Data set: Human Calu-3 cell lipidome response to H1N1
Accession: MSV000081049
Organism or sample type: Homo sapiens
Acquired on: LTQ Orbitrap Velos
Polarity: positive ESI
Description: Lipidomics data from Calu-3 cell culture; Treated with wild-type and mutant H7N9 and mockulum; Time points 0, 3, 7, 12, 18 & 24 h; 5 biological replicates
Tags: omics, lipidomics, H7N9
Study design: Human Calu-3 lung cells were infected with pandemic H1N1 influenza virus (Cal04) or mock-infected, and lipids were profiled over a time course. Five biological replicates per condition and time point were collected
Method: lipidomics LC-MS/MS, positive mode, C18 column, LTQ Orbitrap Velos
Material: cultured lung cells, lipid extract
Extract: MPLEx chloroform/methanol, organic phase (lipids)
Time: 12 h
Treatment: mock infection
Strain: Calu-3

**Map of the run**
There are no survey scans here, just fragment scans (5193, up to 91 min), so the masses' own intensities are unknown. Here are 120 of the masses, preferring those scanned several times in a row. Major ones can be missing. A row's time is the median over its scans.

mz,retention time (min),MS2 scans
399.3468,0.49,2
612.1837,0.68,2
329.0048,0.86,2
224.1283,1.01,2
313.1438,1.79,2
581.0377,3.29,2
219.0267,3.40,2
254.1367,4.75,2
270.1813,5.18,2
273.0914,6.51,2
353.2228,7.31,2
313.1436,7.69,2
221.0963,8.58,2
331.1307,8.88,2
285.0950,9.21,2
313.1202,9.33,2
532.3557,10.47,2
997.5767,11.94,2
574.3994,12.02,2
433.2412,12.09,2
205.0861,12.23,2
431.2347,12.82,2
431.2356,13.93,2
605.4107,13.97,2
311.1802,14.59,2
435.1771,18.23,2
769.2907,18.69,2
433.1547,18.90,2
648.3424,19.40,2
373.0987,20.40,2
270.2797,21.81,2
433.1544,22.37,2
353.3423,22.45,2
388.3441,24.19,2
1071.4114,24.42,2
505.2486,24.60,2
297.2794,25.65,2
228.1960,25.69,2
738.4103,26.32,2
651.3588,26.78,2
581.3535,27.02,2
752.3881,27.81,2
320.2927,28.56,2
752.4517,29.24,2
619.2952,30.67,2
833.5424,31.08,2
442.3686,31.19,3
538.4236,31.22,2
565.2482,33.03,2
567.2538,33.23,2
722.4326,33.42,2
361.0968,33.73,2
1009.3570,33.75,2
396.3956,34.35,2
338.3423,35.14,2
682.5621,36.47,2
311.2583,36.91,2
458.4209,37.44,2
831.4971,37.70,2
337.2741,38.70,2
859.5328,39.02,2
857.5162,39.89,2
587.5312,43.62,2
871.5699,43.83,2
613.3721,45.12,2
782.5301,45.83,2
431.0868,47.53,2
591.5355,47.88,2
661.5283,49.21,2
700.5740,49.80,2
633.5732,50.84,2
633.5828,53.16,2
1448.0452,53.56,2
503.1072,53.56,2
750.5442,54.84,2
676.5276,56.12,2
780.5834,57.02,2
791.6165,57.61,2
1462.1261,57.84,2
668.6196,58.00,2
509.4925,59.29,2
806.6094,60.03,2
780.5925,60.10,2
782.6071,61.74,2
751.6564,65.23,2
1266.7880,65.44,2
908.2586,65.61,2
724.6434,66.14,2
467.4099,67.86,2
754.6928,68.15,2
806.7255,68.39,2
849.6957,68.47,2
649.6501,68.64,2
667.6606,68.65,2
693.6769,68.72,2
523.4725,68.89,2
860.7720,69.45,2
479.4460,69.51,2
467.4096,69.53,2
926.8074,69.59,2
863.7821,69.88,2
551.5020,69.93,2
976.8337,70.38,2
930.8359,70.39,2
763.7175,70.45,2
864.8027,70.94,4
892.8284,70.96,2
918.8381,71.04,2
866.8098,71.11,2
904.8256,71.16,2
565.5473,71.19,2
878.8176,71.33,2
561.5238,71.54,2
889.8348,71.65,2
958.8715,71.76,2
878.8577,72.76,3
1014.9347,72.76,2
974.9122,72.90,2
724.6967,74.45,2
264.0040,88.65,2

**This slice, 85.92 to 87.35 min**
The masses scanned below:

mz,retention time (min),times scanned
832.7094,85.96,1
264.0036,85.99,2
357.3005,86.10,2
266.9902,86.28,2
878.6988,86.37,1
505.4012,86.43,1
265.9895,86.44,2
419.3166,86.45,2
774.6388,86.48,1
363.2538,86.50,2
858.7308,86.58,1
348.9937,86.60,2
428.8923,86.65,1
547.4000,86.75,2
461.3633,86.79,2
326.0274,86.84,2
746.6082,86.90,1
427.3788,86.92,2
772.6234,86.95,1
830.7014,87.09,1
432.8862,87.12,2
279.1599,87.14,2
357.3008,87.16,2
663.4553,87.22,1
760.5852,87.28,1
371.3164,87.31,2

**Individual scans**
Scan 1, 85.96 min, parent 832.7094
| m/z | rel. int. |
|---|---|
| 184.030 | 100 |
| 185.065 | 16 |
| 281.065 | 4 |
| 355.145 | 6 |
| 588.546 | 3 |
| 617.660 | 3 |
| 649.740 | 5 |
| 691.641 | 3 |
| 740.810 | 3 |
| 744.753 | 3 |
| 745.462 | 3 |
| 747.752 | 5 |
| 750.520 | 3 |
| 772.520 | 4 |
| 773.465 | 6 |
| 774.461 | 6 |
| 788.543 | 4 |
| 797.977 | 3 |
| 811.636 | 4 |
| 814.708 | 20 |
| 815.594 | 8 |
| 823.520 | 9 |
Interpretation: Ion formula probably C48H97NO7P+. The selected precursor is its M+2 isotope peak.

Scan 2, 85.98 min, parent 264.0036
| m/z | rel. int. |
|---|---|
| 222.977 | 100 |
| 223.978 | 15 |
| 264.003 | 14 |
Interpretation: Reads as inorganic or metal-containing ion. Estimated probability 0.80.

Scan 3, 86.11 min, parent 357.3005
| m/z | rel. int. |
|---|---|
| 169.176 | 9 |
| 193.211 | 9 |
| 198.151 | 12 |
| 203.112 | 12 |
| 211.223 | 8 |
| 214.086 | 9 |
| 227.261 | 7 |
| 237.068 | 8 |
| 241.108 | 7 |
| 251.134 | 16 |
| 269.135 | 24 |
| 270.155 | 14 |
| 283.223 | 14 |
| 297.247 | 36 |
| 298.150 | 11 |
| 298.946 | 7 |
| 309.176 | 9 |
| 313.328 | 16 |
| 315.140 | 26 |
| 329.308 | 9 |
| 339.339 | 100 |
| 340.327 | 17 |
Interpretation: Ion formula probably C21H41O4+. A better scan would help confirm this.

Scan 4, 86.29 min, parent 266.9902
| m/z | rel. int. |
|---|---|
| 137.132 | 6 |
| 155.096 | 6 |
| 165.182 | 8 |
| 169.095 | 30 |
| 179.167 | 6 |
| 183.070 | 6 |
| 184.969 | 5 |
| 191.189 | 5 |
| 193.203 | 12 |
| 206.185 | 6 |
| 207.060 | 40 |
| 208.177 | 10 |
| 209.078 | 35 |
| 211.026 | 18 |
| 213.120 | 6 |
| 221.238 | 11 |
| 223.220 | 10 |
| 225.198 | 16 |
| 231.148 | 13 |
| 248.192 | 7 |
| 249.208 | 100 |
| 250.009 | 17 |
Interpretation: Reads as inorganic or metal-containing ion. A better scan would help confirm this. Estimated probability 0.78.

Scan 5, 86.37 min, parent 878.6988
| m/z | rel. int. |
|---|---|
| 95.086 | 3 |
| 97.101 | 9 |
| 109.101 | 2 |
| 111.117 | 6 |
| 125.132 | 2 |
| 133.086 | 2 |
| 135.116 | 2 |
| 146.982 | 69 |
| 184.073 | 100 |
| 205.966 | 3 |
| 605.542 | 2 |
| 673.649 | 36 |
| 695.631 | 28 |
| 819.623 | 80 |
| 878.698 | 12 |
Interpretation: Losses from the precursor: C3H9N to 819.623. Low-mass fragments fit 111.117 C8H15+, 97.101 C7H13+. No formula scored well. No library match.

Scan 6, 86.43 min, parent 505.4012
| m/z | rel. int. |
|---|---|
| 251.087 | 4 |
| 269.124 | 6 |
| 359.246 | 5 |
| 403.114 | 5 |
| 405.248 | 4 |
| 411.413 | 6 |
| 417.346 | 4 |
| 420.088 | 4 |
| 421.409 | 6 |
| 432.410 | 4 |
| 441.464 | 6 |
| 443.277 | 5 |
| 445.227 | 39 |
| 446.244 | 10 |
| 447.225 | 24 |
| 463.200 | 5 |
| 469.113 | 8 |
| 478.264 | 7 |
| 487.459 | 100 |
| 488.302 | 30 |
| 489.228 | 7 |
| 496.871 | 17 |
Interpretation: Ion formula probably C30H53N2O4+. A better scan would help confirm this.

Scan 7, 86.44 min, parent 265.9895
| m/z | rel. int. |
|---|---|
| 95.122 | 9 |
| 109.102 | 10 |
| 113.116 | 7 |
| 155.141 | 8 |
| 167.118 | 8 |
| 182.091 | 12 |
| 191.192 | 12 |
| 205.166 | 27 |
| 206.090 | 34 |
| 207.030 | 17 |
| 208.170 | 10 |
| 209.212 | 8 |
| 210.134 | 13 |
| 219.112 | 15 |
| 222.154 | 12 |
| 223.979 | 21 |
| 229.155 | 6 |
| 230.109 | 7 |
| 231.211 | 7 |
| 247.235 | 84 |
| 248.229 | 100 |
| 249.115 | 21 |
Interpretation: Reads as inorganic or metal-containing ion. A better scan would help confirm this. Estimated probability 0.78.

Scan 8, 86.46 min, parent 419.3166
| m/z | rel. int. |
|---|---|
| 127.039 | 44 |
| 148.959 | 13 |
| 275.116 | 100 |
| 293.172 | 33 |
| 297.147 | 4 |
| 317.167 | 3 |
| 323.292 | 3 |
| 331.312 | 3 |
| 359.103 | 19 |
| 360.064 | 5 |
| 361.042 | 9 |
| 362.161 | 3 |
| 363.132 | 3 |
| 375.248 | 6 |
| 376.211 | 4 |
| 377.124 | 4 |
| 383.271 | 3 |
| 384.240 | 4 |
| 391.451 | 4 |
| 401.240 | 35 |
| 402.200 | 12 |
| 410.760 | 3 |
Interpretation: Ion formula probably C26H43O4+. A better scan would help confirm this. Much of the strong signal is not assigned to this ion.

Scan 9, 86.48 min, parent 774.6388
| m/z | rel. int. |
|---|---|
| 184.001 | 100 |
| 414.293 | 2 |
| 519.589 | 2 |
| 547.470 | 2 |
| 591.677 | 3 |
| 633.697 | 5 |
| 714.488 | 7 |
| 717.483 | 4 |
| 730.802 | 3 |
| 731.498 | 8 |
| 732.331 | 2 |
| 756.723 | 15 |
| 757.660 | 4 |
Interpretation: A weak lead: PC O-36:1, C44H88NO7P, [M+H]+. A better scan would help confirm this. Estimated probability 0.69.
Peak formulas, by exact mass:
  184.001 C3H7NO6P+

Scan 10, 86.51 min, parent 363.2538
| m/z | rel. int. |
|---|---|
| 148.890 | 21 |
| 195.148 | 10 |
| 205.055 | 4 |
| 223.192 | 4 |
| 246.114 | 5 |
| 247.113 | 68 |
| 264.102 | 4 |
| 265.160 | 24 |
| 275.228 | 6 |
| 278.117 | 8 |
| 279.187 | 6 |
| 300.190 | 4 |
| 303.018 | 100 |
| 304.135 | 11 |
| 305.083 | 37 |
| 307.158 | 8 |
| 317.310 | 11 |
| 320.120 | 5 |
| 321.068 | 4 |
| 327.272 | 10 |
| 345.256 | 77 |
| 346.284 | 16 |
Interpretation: Ion formula probably C22H35O4+. A better scan would help confirm this. Much of the strong signal is not assigned to this ion.

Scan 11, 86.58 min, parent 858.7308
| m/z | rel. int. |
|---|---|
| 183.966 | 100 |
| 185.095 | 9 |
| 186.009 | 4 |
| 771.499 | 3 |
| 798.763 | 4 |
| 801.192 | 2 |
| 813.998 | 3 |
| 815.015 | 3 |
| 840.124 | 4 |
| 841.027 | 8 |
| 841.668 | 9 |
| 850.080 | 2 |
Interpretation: Ion formula probably C50H101NO7P+. Another ion of the same compound would help confirm this.

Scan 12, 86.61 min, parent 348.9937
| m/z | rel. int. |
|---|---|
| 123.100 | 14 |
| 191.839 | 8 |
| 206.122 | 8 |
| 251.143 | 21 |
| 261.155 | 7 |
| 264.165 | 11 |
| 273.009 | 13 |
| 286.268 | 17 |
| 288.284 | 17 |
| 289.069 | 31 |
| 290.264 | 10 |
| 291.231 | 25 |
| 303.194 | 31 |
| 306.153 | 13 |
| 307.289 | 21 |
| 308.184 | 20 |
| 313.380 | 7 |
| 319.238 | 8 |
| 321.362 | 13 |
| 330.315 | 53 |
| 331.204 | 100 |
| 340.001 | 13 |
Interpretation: Reads as inorganic or metal-containing ion. A better scan would help confirm this. Estimated probability 0.78.

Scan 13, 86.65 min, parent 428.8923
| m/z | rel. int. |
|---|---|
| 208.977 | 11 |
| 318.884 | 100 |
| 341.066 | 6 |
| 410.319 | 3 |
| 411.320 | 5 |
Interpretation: The ion is C9H16Cl6O4P+. A better scan would help confirm this.

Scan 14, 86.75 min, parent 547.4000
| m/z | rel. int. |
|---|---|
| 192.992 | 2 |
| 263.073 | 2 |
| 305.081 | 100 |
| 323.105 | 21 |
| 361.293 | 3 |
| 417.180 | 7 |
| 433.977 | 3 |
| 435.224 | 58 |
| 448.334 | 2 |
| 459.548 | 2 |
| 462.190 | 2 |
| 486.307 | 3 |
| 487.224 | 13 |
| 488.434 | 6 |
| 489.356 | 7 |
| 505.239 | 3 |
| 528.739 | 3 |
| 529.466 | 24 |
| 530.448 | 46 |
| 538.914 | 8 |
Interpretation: The ion is C33H55O6+. A better scan would help confirm this. Much of the strong signal is not assigned to this ion.

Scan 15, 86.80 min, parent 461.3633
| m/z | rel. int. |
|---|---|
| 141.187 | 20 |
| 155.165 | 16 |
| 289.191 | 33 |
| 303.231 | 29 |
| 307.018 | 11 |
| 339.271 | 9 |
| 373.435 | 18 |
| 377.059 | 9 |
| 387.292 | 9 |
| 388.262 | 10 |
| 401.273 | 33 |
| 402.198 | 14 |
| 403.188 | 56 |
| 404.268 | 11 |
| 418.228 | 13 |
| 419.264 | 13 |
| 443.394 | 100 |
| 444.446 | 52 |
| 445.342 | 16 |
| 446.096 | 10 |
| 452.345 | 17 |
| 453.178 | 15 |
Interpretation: Ion formula probably C29H49O4+.

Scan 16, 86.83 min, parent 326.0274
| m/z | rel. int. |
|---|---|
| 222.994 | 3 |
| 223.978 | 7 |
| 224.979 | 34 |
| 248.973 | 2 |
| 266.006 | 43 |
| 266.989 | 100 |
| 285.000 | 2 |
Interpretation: Reads as inorganic or metal-containing ion. A better scan would help confirm this. Estimated probability 0.78.

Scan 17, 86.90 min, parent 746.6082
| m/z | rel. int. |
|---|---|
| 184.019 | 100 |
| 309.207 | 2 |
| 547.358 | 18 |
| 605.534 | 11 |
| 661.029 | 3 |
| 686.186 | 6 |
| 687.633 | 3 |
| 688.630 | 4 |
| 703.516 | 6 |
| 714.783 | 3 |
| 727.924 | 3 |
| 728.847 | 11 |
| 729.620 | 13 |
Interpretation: Ion formula probably C42H85NO7P+. A better scan would help confirm this. Much of the strong signal is not assigned to this ion.

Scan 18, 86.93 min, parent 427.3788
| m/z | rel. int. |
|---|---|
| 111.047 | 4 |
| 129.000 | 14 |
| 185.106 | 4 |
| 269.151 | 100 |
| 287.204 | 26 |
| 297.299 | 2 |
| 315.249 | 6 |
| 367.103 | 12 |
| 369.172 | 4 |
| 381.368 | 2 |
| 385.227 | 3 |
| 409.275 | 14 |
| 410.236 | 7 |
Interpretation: The ion is C26H51O4+. A better scan would help confirm this. Much of the strong signal is not assigned to this ion.

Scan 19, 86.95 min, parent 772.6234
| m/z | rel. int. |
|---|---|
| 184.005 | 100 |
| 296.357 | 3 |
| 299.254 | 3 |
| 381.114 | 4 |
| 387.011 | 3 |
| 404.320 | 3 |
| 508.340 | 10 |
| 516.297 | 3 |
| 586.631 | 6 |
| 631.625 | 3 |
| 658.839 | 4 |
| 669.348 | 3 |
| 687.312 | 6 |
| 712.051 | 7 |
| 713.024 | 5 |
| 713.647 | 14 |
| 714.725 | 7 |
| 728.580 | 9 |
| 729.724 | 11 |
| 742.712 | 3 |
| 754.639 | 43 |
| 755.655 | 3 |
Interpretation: Ion formula probably C44H87NO7P+.

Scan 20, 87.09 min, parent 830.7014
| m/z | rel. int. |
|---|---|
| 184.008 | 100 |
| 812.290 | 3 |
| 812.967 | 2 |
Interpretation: Ion formula probably C48H97NO7P+.

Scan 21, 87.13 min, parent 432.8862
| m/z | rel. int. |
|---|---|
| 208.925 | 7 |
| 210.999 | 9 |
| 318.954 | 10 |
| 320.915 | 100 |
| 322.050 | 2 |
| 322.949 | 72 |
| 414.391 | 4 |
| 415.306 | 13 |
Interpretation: Reads as inorganic or metal-containing ion. A better scan would help confirm this. Estimated probability 0.78.

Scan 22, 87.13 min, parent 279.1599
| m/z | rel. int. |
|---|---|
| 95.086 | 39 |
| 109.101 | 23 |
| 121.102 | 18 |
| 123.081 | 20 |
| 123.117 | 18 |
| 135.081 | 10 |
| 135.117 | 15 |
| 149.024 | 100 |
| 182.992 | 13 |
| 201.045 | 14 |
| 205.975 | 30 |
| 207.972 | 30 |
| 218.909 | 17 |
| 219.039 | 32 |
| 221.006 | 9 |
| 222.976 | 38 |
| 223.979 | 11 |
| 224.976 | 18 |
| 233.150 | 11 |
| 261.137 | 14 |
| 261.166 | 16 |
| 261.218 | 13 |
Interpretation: The ion is C16H23O4+.

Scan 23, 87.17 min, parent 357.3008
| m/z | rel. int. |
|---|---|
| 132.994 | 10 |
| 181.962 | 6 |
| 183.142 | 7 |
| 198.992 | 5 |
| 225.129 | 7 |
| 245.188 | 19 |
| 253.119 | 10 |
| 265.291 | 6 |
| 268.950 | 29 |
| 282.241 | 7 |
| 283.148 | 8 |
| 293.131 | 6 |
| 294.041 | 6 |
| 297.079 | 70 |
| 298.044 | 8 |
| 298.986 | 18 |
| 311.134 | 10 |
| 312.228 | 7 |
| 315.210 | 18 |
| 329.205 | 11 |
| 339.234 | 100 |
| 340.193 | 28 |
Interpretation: Ion formula probably C21H41O4+. A better scan would help confirm this.

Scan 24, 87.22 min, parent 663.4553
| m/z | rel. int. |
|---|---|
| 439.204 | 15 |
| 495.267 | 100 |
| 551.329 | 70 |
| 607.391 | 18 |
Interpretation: Likely Tris(2,4-di-tert-butylphenyl)phosphate, CC(C)(C)c1ccc(OP(=O)(Oc2ccc(C(C)(C)C)cc2C(C)(C)C)Oc2ccc(C(C)(C)C)cc2C(C)(C)C)c(C(C)(C)C)c1 (C42H63O4P, [M+H]+). Estimated probability 0.80. Class: Organic phosphoric acids and derivatives.
Structure candidates for C42H63O4P [M+H]+, most likely first:
  Tris(2,4-di-tert-butylphenyl)phosphate, CC(C)(C)c1ccc(OP(=O)(Oc2ccc(C(C)(C)C)cc2C(C)(C)C)Oc2ccc(C(C)(C)C)cc2C(C)(C)C)c(C(C)(C)C)c1, p=0.80
  tris(3,5-ditert-butylphenyl) phosphate, CC(C)(C)c1cc(OP(=O)(Oc2cc(C(C)(C)C)cc(C(C)(C)C)c2)Oc2cc(C(C)(C)C)cc(C(C)(C)C)c2)cc(C(C)(C)C)c1, p=0.04
  not listed, p=0.16
Peak formulas, by exact mass:
  607.391 C38H56O4P+ (C4H8 lost)
  551.329 C34H48O4P+
  495.267 C30H40O4P+
  439.204 C26H32O4P+

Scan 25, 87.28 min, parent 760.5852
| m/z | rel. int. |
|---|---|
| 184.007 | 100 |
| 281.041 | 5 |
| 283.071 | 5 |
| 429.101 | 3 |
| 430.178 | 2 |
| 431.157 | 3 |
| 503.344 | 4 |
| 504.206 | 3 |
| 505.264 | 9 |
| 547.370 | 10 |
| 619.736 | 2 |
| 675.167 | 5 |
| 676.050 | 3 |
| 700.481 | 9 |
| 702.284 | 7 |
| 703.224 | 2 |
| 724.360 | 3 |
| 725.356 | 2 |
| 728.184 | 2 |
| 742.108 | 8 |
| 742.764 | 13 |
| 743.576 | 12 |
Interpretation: A weak lead: PC 34:1, C42H83NO8P, [M]+. Estimated probability 0.56.

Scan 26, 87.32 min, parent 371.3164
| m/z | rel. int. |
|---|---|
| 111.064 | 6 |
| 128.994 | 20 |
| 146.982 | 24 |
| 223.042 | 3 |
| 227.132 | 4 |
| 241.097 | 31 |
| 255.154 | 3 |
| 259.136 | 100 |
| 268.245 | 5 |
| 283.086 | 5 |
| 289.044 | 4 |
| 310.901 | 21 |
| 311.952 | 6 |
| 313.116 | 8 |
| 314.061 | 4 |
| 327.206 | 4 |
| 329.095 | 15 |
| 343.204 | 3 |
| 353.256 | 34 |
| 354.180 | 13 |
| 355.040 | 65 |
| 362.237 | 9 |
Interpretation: The ion is C22H43O4+. A better scan would help confirm this. Much of the strong signal is not assigned to this ion.

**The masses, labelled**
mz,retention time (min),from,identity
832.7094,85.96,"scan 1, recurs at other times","perhaps an isotope peak of C48H97NO7P+ (perhaps background, or a peak's tail)"
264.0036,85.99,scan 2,probably an inorganic or metal-containing ion
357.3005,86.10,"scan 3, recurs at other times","tentatively C21H41O4+ (perhaps background, or a peak's tail)"
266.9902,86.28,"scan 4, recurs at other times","probably an inorganic or metal-containing ion (perhaps background, or a peak's tail)"
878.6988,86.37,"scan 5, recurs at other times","unknown (perhaps background, or a peak's tail)"
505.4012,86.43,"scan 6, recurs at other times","tentatively C30H53N2O4+ (perhaps background, or a peak's tail)"
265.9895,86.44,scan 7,probably an inorganic or metal-containing ion
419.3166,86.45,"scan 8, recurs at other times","tentatively C26H43O4+ (the spectrum may be mixed) (perhaps background, or a peak's tail)"
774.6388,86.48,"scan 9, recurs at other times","tentatively PC O-36:1, C44H88NO7P [M+H]+ (perhaps background, or a peak's tail)"
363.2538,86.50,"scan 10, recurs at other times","tentatively C22H35O4+ (the spectrum may be mixed) (perhaps background, or a peak's tail)"
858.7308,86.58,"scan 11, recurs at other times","tentatively C50H101NO7P+ (perhaps background, or a peak's tail)"
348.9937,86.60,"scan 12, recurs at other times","probably an inorganic or metal-containing ion (perhaps background, or a peak's tail)"
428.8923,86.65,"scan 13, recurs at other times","probably C9H16Cl6O4P+ (perhaps background, or a peak's tail)"
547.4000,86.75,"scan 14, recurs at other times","probably C33H55O6+ (the spectrum may be mixed) (perhaps background, or a peak's tail)"
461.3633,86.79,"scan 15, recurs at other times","tentatively C29H49O4+ (perhaps background, or a peak's tail)"
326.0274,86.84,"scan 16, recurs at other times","probably an inorganic or metal-containing ion (perhaps background, or a peak's tail)"
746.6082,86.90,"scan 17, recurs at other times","tentatively C42H85NO7P+ (the spectrum may be mixed) (perhaps background, or a peak's tail)"
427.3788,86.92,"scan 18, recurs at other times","probably C26H51O4+ (the spectrum may be mixed) (perhaps background, or a peak's tail)"
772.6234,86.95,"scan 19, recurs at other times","tentatively C44H87NO7P+ (perhaps background, or a peak's tail)"
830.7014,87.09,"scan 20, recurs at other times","tentatively C48H97NO7P+ (perhaps background, or a peak's tail)"
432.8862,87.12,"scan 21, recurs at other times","probably an inorganic or metal-containing ion (perhaps background, or a peak's tail)"
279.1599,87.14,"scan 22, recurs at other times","probably C16H23O4+ (perhaps background, or a peak's tail)"
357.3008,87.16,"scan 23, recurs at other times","tentatively C21H41O4+ (perhaps background, or a peak's tail)"
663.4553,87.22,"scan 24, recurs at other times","likely Tris(2,4-di-tert-butylphenyl)phosphate, C42H63O4P [M+H]+, usually a lab contaminant (perhaps background, or a peak's tail)"
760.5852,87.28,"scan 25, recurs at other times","tentatively PC 34:1, C42H83NO8P [M]+ (perhaps background, or a peak's tail)"
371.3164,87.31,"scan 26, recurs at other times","probably C22H43O4+ (the spectrum may be mixed) (perhaps background, or a peak's tail)"